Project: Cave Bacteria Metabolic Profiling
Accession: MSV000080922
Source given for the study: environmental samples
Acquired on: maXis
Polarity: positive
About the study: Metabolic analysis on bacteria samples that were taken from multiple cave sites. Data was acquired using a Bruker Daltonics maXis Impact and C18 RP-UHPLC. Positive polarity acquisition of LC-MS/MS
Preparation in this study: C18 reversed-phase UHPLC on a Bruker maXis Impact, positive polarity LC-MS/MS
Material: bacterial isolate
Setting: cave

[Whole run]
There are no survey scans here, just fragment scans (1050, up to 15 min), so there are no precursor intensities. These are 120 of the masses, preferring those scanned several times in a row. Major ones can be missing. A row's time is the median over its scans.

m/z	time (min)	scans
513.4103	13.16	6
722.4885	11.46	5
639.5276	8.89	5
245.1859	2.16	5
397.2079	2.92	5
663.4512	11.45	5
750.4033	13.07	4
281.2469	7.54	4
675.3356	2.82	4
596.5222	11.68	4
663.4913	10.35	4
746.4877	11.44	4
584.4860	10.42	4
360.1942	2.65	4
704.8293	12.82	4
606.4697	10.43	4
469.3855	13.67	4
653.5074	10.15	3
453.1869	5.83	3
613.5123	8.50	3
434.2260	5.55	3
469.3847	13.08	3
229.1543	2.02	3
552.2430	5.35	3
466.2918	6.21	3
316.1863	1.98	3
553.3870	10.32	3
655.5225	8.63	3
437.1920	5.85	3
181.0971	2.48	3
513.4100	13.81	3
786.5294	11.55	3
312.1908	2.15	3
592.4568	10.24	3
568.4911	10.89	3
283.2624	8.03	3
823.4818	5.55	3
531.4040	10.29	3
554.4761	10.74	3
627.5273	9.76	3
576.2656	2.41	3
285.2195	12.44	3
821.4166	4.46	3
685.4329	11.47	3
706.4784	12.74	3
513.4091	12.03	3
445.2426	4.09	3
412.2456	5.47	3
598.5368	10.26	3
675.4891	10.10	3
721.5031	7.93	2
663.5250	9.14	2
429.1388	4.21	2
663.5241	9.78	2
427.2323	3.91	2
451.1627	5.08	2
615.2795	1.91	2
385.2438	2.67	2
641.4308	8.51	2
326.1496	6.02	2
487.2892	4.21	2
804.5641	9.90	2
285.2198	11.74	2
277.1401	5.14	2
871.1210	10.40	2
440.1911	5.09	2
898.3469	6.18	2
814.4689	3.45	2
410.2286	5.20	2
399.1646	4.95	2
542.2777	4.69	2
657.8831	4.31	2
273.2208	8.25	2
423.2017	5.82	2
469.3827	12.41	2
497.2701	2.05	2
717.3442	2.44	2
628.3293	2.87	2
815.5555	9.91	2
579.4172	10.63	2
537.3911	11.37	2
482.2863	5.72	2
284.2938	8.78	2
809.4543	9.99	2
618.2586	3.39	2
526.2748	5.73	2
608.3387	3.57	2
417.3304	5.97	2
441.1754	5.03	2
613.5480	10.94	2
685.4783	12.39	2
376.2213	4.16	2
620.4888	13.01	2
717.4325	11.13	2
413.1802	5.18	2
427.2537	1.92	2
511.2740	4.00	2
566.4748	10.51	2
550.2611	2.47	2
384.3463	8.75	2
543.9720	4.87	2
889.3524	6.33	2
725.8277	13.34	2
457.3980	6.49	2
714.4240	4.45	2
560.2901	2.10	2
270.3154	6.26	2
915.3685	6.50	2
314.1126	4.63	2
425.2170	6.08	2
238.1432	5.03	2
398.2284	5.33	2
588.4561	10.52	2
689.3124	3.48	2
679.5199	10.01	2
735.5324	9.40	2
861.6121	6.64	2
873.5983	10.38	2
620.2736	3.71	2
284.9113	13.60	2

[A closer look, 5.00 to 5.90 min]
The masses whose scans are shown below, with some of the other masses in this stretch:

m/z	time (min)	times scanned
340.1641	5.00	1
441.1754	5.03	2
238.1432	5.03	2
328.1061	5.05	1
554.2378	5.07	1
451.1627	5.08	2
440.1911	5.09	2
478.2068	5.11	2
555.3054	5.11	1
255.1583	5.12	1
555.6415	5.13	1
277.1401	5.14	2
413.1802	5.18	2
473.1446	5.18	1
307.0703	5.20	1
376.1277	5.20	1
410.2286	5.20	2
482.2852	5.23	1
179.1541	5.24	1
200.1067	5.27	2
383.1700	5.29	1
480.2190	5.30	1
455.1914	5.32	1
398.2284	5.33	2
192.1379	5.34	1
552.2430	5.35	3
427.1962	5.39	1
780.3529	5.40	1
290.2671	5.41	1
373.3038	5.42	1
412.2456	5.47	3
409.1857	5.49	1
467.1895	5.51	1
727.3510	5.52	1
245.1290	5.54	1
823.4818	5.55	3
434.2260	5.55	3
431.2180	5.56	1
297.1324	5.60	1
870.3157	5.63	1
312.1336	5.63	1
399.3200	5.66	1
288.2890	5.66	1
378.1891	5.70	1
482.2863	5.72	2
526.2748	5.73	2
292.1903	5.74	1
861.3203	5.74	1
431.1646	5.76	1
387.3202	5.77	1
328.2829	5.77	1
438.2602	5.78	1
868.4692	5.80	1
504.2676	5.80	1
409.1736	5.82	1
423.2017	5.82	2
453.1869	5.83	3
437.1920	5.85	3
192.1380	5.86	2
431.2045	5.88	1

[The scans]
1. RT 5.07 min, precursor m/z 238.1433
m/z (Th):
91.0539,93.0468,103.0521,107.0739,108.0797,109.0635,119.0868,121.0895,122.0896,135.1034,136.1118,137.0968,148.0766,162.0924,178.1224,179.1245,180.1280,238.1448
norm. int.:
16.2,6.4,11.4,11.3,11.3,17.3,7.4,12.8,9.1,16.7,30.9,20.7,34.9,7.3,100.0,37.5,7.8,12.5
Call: Best ion formula, uncertain: C13H20NO3+.
Peak assignments:
- 91.0539: C7H7+ (loss of C6H13NO3)
- 108.0797: C7H10N+ (loss of C6H10O3)
- 109.0635: C7H9O+ (loss of C6H11NO2)
- 119.0868: C9H11+ (loss of C4H9NO3)
- 135.1034: C6H15O3+ (loss of C7H5N)
- 136.1118: C9H14N+ (loss of C4H6O3)
- 137.0968: C9H13O+ (loss of C4H7NO2)
- 148.0766: C9H10NO+ (loss of C4H10O2)
- 162.0924: C10H12NO+ (loss of C3H8O2)
- 178.1224: C11H16NO+ (loss of C2H4O2)
- 238.1448: C13H20NO3+ precursor

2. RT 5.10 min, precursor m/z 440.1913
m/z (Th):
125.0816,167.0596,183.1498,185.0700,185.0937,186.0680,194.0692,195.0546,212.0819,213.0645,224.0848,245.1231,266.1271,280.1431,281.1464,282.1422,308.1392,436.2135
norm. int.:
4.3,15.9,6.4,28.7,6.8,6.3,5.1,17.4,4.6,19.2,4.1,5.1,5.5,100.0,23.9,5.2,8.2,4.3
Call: Ion C22H26N5O5+, likely [M+H]+ of C22H25N5O5; structure open.
Structure candidates for C22H25N5O5 [M+H]+, most likely first:
- CC(C)CC(NC(=O)c1cc2c(cn1)[nH]c1ccccc12)C(=O)NC(CC(N)=O)C(=O)O (in silico) (18%)
- none of these (82%)
Peak assignments:
- 125.0816: C5H9N4+
- 167.0596: C11H7N2+
- 183.1498: C10H19N2O+
- 185.0700: C11H9N2O+
- 185.0937: C8H13N2O3+
- 195.0546: C12H7N2O+
- 212.0819: C12H10N3O+
- 245.1231: C9H17N4O4+ (loss of C13H9NO)
- 282.1422: C13H20N3O4+ (loss of C9H6N2O)

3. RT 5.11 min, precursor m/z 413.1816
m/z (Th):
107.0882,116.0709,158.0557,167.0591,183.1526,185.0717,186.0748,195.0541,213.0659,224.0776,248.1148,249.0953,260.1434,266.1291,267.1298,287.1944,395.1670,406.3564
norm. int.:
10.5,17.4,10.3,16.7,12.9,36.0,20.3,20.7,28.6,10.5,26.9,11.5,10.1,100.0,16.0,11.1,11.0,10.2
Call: [M+H]+ of C21H24N4O5; a weak lead is CC(C)C(NC(=O)c1cc2c(cn1)[nH]c1ccccc12)C(=O)NC(C(=O)O)C(C)O or something close to it. A better scan would help confirm this.
Peak assignments:
- 116.0709: C5H10NO2+
- 158.0557: C5H8N3O3+
- 167.0591: C11H7N2+
- 185.0717: C11H9N2O+
- 195.0541: C12H7N2O+
- 213.0659: C12H9N2O2+
- 260.1434: C19H18N+ (loss of C2H7N3O5)
- 266.1291: C16H16N3O+ (loss of C5H9NO4)
- 395.1670: C21H23N4O4+ (loss of H2O)

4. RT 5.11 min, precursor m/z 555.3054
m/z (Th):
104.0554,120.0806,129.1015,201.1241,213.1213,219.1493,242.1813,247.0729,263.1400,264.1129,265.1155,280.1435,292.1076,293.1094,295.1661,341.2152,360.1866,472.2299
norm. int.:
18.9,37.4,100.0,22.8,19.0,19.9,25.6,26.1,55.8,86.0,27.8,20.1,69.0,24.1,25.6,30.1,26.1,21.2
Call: No formula scored well. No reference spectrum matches.

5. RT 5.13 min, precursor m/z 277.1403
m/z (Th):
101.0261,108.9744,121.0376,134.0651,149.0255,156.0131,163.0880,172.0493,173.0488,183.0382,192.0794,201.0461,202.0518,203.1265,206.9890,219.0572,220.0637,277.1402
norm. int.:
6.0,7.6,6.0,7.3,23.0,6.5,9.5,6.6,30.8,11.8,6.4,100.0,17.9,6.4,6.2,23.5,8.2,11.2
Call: Best ion formula, uncertain: C14H22NaO4+. Another ion of the same compound would help confirm this. Much of the strong signal is not assigned to this ion.

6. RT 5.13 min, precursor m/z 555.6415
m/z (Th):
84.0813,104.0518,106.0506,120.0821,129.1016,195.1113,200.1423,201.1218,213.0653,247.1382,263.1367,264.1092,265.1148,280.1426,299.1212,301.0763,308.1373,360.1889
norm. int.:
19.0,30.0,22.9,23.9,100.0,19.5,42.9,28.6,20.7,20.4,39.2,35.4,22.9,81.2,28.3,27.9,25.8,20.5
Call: By mass alone: 84.0813 C5H10N+. Often a marker: 84.0813 (lysine or pipecolate immonium); isomers are possible. No formula scored well. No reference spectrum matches.

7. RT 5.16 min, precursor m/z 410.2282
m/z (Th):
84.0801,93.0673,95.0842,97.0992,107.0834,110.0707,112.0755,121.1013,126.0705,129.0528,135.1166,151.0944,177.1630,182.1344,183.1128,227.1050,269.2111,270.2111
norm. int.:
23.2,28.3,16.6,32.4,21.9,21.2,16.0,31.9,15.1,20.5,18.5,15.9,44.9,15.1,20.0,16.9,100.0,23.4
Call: [M+H]+ of LPE 13:1, C18H36NO7P (rule-based lipid annotation).
Peak assignments:
- 84.0801: C5H10N+
- 95.0842: C7H11+
- 112.0755: C6H10NO+
- 121.1013: C9H13+
- 135.1166: C10H15+
- 177.1630: C13H21+
- 183.1128: C7H20O3P+
- 227.1050: C8H20O5P+ (loss of C10H17NO2)
- 269.2111: C16H29O3+ (loss of C2H8NO4P)

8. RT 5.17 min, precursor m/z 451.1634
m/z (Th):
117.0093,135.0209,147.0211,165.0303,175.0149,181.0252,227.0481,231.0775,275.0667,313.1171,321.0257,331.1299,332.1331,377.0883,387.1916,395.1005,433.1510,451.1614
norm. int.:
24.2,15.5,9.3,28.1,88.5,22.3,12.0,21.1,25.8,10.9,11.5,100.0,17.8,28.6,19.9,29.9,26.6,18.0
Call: Best ion formula, uncertain: C19H33O8P2+.
Peak assignments:
- 135.0209: C4H8O3P+
- 165.0303: C5H10O4P+
- 175.0149: C6H8O4P+
- 181.0252: C5H10O5P+
- 231.0775: C10H16O4P+
- 313.1171: C15H22O5P+ (loss of C4H11O3P)
- 321.0257: C11H15O7P2+ (loss of C8H18O)
- 377.0883: C15H23O7P2+ (loss of C4H10O)
- 395.1005: C15H25O8P2+ (loss of C4H8)
- 433.1510: C19H31O7P2+ (loss of H2O)
- 451.1614: C19H33O8P2+ precursor

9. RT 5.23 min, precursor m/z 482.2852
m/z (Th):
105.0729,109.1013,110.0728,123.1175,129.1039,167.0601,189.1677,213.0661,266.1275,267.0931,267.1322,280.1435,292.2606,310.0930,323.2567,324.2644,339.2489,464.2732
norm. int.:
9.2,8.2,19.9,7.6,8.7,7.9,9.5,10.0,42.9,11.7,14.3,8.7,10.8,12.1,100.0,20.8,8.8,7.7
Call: By mass alone: 129.1039 C6H13N2O+, 123.1175 C9H15+. No formula scored well. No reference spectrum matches.

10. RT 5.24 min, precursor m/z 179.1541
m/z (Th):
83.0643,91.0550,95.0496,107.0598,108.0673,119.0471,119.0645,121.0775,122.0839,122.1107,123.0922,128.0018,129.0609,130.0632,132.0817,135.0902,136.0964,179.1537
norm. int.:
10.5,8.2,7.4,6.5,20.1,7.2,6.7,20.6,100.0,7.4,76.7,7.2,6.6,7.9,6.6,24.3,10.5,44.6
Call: Ion C11H19N2+, likely [M+H]+ of C11H18N2; structure open. Likely class: Diazines.
Structure candidates for C11H18N2 [M+H]+, most likely first:
- Cc1cnc(C)c(CCC(C)C)n1 (48%)
- 3,5-dimethyl-2-(3-methylbutyl)pyrazine, Cc1cnc(CCC(C)C)c(C)n1 (12%)
- 5-Isopentyl-2,3-dimethylpyrazine, Cc1ncc(CCC(C)C)nc1C (4%)
- none of these (36%)
Peak assignments:
- 91.0550: C7H7+ (loss of C4H12N2)
- 107.0598: C6H7N2+ (loss of C5H12)
- 121.0775: C7H9N2+ (loss of C4H10)
- 123.0922: C7H11N2+ (loss of C4H8)
- 135.0902: C8H11N2+ (loss of C3H8)
- 179.1537: C11H19N2+ precursor

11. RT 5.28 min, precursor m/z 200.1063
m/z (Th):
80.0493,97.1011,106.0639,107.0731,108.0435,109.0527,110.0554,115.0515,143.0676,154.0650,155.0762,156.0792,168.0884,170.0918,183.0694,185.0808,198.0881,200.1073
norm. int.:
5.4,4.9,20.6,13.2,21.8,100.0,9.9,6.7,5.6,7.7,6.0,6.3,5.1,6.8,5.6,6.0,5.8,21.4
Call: Ion C13H14NO+, likely [M+H]+ of C13H13NO; structure open. Likely class: Benzene and substituted derivatives.
Structure candidates for C13H13NO [M+H]+, most likely first:
- 4-(2-methylanilino)phenol, Cc1ccccc1Nc1ccc(O)cc1 (21%)
- none of these (79%)
Peak assignments:
- 80.0493: C5H6N+ (loss of C8H8O)
- 106.0639: C7H8N+ (loss of C6H6O)
- 108.0435: C6H6NO+ (loss of C7H8)
- 154.0650: C11H8N+ (loss of C2H6O)
- 156.0792: C11H10N+ (loss of C2H4O)
- 200.1073: C13H14NO+ precursor

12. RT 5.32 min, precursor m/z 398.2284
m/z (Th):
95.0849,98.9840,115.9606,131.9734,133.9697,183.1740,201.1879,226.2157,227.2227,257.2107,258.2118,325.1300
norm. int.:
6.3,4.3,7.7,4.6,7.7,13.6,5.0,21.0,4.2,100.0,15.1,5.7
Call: Lipid: LPE 12:0 (C17H36NO7P, [M+H]+). The spectrum gives chain length, not branching or attachment site.
Peak assignments:
- 95.0849: C7H11+
- 98.9840: H4O4P+
- 183.1740: C12H23O+
- 226.2157: C14H28NO+ (loss of C3H9O6P)
- 257.2107: C15H29O3+ (loss of C2H8NO4P)

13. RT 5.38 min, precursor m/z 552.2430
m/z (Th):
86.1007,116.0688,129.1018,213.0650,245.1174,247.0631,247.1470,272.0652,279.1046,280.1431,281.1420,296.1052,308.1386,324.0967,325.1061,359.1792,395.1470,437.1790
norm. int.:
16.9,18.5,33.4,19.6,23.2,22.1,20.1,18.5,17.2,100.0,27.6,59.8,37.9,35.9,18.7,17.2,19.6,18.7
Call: By mass alone: 116.0688 C5H10NO2+. No formula scored well. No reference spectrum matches.

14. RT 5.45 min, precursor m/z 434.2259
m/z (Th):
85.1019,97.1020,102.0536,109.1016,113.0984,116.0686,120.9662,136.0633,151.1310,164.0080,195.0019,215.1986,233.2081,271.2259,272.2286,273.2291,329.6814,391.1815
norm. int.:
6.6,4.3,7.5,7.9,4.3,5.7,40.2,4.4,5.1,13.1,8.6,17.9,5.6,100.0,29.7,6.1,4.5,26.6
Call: Likely the lipid LPE 13:0 (C18H38NO7P, [M+Na]+).
Peak assignments:
- 85.1019: C6H13+
- 97.1020: C7H13+
- 102.0536: C4H8NO2+
- 109.1016: C8H13+
- 164.0080: C2H8NNaO4P+
- 195.0019: C3H9NaO6P+
- 215.1986: C13H27O2+
- 271.2259: C16H31O3+ (loss of C2H7NNaO4P)
- 391.1815: C16H33NaO7P+ (loss of C2H5N)

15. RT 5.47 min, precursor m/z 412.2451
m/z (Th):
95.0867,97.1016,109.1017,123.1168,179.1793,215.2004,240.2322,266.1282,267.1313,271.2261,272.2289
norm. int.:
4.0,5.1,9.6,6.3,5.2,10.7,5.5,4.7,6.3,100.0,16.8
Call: [M+H]+ of LPE 13:0, C18H38NO7P (rule-based lipid annotation).
Peak assignments:
- 95.0867: C7H11+
- 97.1016: C7H13+
- 109.1017: C8H13+
- 123.1168: C9H15+
- 179.1793: C13H23+
- 215.2004: C13H27O2+ (loss of C5H12NO5P)
- 240.2322: C15H30NO+ (loss of C3H9O6P)
- 271.2261: C16H31O3+ (loss of C2H8NO4P)

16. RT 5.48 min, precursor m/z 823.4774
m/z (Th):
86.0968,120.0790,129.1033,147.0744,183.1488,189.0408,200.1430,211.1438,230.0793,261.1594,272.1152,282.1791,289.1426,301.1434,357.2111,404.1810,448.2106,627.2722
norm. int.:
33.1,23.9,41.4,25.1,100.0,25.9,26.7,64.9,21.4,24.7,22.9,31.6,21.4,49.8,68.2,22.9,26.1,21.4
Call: Elutes with scan 14, and together they fit one molecule, C18H38NO7P, as [M+Na]+ there and [2M+H]+ here. The ion is then C36H77N2O14P2+.
Peak assignments:
- 86.0968: C5H12N+
- 120.0790: C8H10N+
- 129.1033: C6H13N2O+
- 183.1488: C10H19N2O+
- 200.1430: C14H18N+
- 627.2722: C22H49N2O14P2+ (loss of C14H28)

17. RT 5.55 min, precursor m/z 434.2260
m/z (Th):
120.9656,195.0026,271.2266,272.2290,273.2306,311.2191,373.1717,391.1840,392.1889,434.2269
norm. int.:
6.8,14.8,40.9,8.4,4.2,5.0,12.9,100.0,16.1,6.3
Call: Likely the lipid LPE 13:0 (C18H38NO7P, [M+Na]+).
Peak assignments:
- 195.0026: C3H9NaO6P+
- 271.2266: C16H31O3+ (loss of C2H7NNaO4P)
- 311.2191: C16H32NaO4+ (loss of C2H6NO3P)
- 373.1717: C16H31NaO6P+ (loss of C2H7NO)
- 391.1840: C16H33NaO7P+ (loss of C2H5N)
- 434.2269: C18H38NNaO7P+ precursor

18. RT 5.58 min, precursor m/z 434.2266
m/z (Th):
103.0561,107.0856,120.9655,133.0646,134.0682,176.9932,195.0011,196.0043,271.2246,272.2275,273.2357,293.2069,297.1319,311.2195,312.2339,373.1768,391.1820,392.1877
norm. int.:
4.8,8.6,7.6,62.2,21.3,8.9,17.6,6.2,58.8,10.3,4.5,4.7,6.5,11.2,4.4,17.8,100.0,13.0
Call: Likely the lipid LPE 13:0 (C18H38NO7P, [M+Na]+).
Peak assignments:
- 103.0561: C8H7+
- 107.0856: C8H11+
- 133.0646: C9H9O+
- 271.2246: C16H31O3+ (loss of C2H7NNaO4P)
- 293.2069: C16H30NaO3+ (loss of C2H8NO4P)
- 311.2195: C16H32NaO4+ (loss of C2H6NO3P)
- 373.1768: C16H31NaO6P+ (loss of C2H7NO)
- 391.1820: C16H33NaO7P+ (loss of C2H5N)

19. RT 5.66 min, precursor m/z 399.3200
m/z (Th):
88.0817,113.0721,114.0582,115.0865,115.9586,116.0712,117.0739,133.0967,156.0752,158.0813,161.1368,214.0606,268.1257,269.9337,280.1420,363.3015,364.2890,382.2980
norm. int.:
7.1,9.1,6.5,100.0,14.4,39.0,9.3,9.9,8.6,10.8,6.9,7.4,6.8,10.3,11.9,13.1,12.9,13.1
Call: Ion C22H43N2O4+, likely [M+H]+ of C22H42N2O4; structure open. Likely class: Carboxylic acids and derivatives. A better scan would help confirm this.
Peak assignments:
- 113.0721: C5H9N2O+
- 115.0865: C5H11N2O+
- 116.0712: C5H10NO2+
- 133.0967: C5H13N2O2+
- 158.0813: C7H12NO3+
- 363.3015: C22H39N2O2+ (loss of 2 H2O)
- 364.2890: C22H38NO3+ (loss of H2O + NH3)
- 382.2980: C22H40NO4+ (loss of NH3)

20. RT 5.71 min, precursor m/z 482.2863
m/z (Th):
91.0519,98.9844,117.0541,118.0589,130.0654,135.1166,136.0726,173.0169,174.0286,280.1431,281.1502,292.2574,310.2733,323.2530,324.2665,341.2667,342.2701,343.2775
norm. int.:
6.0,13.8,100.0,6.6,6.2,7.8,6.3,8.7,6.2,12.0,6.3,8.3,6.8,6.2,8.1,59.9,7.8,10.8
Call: Ion formula C22H45NO8P+; adduct and structure open. Likely class: Glycerophospholipids. A better scan would help confirm this.
Peak assignments:
- 98.9844: H4O4P+
- 117.0541: C5H9O3+
- 130.0654: C9H8N+
- 135.1166: C10H15+
- 281.1502: C12H26O5P+
- 310.2733: C19H36NO2+ (loss of C3H9O6P)
- 324.2665: C16H39NO3P+ (loss of C6H6O5)
- 341.2667: C20H37O4+ (loss of C2H8NO4P)

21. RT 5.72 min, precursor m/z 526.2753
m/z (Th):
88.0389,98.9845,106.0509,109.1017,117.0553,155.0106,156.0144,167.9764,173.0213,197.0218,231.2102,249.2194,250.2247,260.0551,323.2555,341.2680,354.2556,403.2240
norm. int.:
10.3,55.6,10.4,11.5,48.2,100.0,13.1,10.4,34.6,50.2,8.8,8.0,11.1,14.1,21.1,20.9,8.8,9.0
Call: By mass alone: 88.0389 C3H6NO2+. Formula candidates: C23H45NO10P+, score 0.16. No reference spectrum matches.

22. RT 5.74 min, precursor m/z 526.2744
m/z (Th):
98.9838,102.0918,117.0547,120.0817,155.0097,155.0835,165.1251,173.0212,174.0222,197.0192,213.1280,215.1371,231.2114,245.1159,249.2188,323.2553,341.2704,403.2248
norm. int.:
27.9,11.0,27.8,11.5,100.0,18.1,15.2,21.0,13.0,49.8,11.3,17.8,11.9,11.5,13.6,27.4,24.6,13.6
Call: No formula scored well. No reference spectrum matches.

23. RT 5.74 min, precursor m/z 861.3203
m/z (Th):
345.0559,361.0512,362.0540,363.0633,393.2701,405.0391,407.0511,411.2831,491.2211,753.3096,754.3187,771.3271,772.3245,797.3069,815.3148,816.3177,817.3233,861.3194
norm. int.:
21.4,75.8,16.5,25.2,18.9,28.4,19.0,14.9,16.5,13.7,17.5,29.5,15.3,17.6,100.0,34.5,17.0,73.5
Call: Losses from the precursor: CH2O2 to 815.3148, CH2O2 + H2O to 797.3069. No formula scored well. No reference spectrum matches.

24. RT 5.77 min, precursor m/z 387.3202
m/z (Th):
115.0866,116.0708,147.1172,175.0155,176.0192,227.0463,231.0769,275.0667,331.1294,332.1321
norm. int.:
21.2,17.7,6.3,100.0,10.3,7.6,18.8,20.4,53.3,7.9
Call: Ion formula C21H43N2O4+; adduct and structure open.

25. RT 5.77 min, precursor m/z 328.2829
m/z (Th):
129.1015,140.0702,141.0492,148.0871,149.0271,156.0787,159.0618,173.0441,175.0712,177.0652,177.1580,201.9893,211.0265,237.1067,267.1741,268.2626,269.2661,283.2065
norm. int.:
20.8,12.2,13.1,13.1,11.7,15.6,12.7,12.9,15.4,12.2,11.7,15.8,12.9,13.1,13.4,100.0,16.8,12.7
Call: Best ion formula, uncertain: C19H38NO3+. Much of the strong signal is not assigned to this ion.

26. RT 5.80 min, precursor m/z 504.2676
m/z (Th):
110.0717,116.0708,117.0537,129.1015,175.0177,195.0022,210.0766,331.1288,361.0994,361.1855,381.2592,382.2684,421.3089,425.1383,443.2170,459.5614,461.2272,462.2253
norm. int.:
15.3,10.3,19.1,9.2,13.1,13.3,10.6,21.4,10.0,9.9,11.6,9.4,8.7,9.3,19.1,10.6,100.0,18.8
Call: Ion C22H44NNaO8P+, likely [M+Na]+ of C22H44NO8P; structure open. Another ion of the same compound would help confirm this.
Peak assignments:
- 116.0708: C5H10NO2+
- 117.0537: C5H9O3+
- 195.0022: C3H9NaO6P+
- 210.0766: C10H12NO4+
- 331.1288: C13H25NaO6P+ (loss of C9H19NO2)
- 361.0994: C13H23NaO8P+ (loss of C9H21N)
- 381.2592: C20H38NaO5+ (loss of C2H6NO3P)
- 443.2170: C20H37NaO7P+ (loss of C2H7NO)
- 461.2272: C20H39NaO8P+ (loss of C2H5N)
- 462.2253: C19H38NNaO8P+ (loss of C3H6)

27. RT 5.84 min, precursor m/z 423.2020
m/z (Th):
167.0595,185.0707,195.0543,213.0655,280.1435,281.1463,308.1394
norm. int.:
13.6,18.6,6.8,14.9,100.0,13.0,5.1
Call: [M+H]+ of C23H26N4O4; a weak lead is CC(C)CC(NC(=O)c1cc2c(cn1)[nH]c1ccccc12)C(=O)N1CCCC1C(=O)O or something close to it. Likely class: Carboxylic acids and derivatives.
Peak assignments:
- 167.0595: C11H7N2+
- 185.0707: C11H9N2O+
- 195.0543: C12H7N2O+
- 213.0655: C12H9N2O2+
- 280.1435: C17H18N3O+ (loss of C6H9NO3)
- 308.1394: C18H18N3O2+ (loss of C5H9NO2)

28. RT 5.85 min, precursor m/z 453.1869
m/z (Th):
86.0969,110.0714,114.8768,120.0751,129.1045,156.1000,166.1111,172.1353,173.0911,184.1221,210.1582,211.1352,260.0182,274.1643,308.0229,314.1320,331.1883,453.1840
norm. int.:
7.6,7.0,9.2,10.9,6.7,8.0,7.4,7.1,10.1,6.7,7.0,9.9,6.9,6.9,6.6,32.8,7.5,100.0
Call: Formula candidates: C22H30KN4O4+, score 0.67. Top candidate: [M+K]+ of C22H30N4O4. Assuming C22H30KN4O4+: assigned ions: 210.1582 C11H20N3O+, 184.1221 C7H19KN3+, 173.0911 C7H13N2O3+, 172.1353 C9H18NO2+, 120.0751 C3H10N3O2+, 110.0714 C5H8N3+, 86.0969 C5H12N+. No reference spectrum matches.

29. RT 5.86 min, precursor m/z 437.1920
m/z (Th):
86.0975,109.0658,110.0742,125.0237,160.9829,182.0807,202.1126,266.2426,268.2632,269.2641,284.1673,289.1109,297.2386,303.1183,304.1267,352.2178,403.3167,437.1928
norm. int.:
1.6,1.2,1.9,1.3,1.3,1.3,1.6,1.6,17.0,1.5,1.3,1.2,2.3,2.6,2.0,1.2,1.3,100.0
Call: By mass alone: 86.0975 C5H12N+. No formula scored well. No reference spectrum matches.

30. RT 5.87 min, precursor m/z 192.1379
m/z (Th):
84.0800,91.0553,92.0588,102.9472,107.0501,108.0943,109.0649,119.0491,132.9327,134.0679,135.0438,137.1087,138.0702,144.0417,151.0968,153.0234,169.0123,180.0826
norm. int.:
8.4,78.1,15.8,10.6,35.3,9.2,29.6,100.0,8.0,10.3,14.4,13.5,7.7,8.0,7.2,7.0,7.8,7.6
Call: Ion formula C12H18NO+; adduct and structure open. A better scan would help confirm this.
Peak assignments:
- 84.0800: C5H10N+ (loss of C7H8O)
- 91.0553: C7H7+ (loss of C5H11NO)
- 107.0501: C7H7O+ (loss of C5H11N)
- 109.0649: C7H9O+ (loss of C5H9N)
- 119.0491: C8H7O+ (loss of C4H11N)

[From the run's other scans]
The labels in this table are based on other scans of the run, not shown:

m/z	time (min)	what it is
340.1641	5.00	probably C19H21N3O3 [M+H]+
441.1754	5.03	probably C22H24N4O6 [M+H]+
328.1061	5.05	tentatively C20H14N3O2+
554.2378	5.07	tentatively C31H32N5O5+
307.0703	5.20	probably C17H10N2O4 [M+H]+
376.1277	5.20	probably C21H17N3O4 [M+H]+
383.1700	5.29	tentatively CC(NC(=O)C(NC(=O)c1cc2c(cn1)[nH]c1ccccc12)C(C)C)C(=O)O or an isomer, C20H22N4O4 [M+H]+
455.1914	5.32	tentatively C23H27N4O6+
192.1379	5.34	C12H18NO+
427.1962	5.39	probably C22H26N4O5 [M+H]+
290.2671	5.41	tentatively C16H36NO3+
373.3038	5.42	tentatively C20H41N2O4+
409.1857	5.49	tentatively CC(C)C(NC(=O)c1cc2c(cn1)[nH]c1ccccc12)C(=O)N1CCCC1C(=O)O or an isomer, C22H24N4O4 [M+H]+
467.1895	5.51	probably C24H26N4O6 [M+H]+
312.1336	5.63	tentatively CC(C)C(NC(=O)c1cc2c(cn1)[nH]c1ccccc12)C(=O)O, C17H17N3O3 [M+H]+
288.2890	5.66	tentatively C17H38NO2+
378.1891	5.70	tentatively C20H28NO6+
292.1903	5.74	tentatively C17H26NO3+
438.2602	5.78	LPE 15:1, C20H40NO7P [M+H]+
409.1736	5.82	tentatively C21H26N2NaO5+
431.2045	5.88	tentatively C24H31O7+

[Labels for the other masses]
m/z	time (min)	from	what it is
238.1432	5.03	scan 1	tentatively C13H20NO3+
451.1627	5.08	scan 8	tentatively C19H33O8P2+
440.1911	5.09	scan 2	probably C22H25N5O5 [M+H]+
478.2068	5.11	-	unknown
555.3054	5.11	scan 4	unknown
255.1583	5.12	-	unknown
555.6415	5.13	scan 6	unknown
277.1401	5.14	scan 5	tentatively C14H22NaO4+ (the spectrum may be mixed)
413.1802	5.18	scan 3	tentatively CC(C)C(NC(=O)c1cc2c(cn1)[nH]c1ccccc12)C(=O)NC(C(=O)O)C(C)O or an isomer, C21H24N4O5 [M+H]+
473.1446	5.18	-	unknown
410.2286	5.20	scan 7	LPE 13:1, C18H36NO7P [M+H]+
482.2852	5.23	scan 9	unknown
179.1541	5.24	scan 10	probably C11H18N2 [M+H]+
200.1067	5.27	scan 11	probably C13H13NO [M+H]+
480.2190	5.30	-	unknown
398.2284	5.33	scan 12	LPE 12:0, C17H36NO7P [M+H]+
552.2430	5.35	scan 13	unknown
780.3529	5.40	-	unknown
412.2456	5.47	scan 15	LPE 13:0, C18H38NO7P [M+H]+
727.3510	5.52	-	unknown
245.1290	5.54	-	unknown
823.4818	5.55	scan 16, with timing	probably [2M+H]+ of the molecule that gives 412.2456 (LPE 13:0)
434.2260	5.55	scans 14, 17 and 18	likely LPE 13:0, C18H38NO7P [M+Na]+
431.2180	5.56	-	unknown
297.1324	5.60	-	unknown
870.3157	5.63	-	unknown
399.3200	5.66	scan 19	probably C22H42N2O4 [M+H]+
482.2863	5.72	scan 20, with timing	probably [M+H]+ of the molecule that gives 504.2676 (C22H44NO8P)
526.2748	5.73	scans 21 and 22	unknown
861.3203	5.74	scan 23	unknown
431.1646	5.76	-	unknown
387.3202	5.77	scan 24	probably C21H43N2O4+
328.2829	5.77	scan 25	tentatively C19H38NO3+ (the spectrum may be mixed)
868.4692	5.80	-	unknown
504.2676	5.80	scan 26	probably C22H44NO8P [M+Na]+
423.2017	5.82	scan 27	tentatively CC(C)CC(NC(=O)c1cc2c(cn1)[nH]c1ccccc12)C(=O)N1CCCC1C(=O)O or an isomer, C23H26N4O4 [M+H]+
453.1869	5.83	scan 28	unknown
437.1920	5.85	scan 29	unknown
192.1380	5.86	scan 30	probably C12H18NO+

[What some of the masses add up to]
- At 5.47 min, 2 masses probably come from one molecule, LPE 13:0 (C18H38NO7P): 412.2456 [M+H]+ and 823.4818 [2M+H]+.
- At 5.80 min, 2 masses probably come from one molecule, C22H44NO8P: 504.2676 [M+Na]+ and 482.2863 [M+H]+.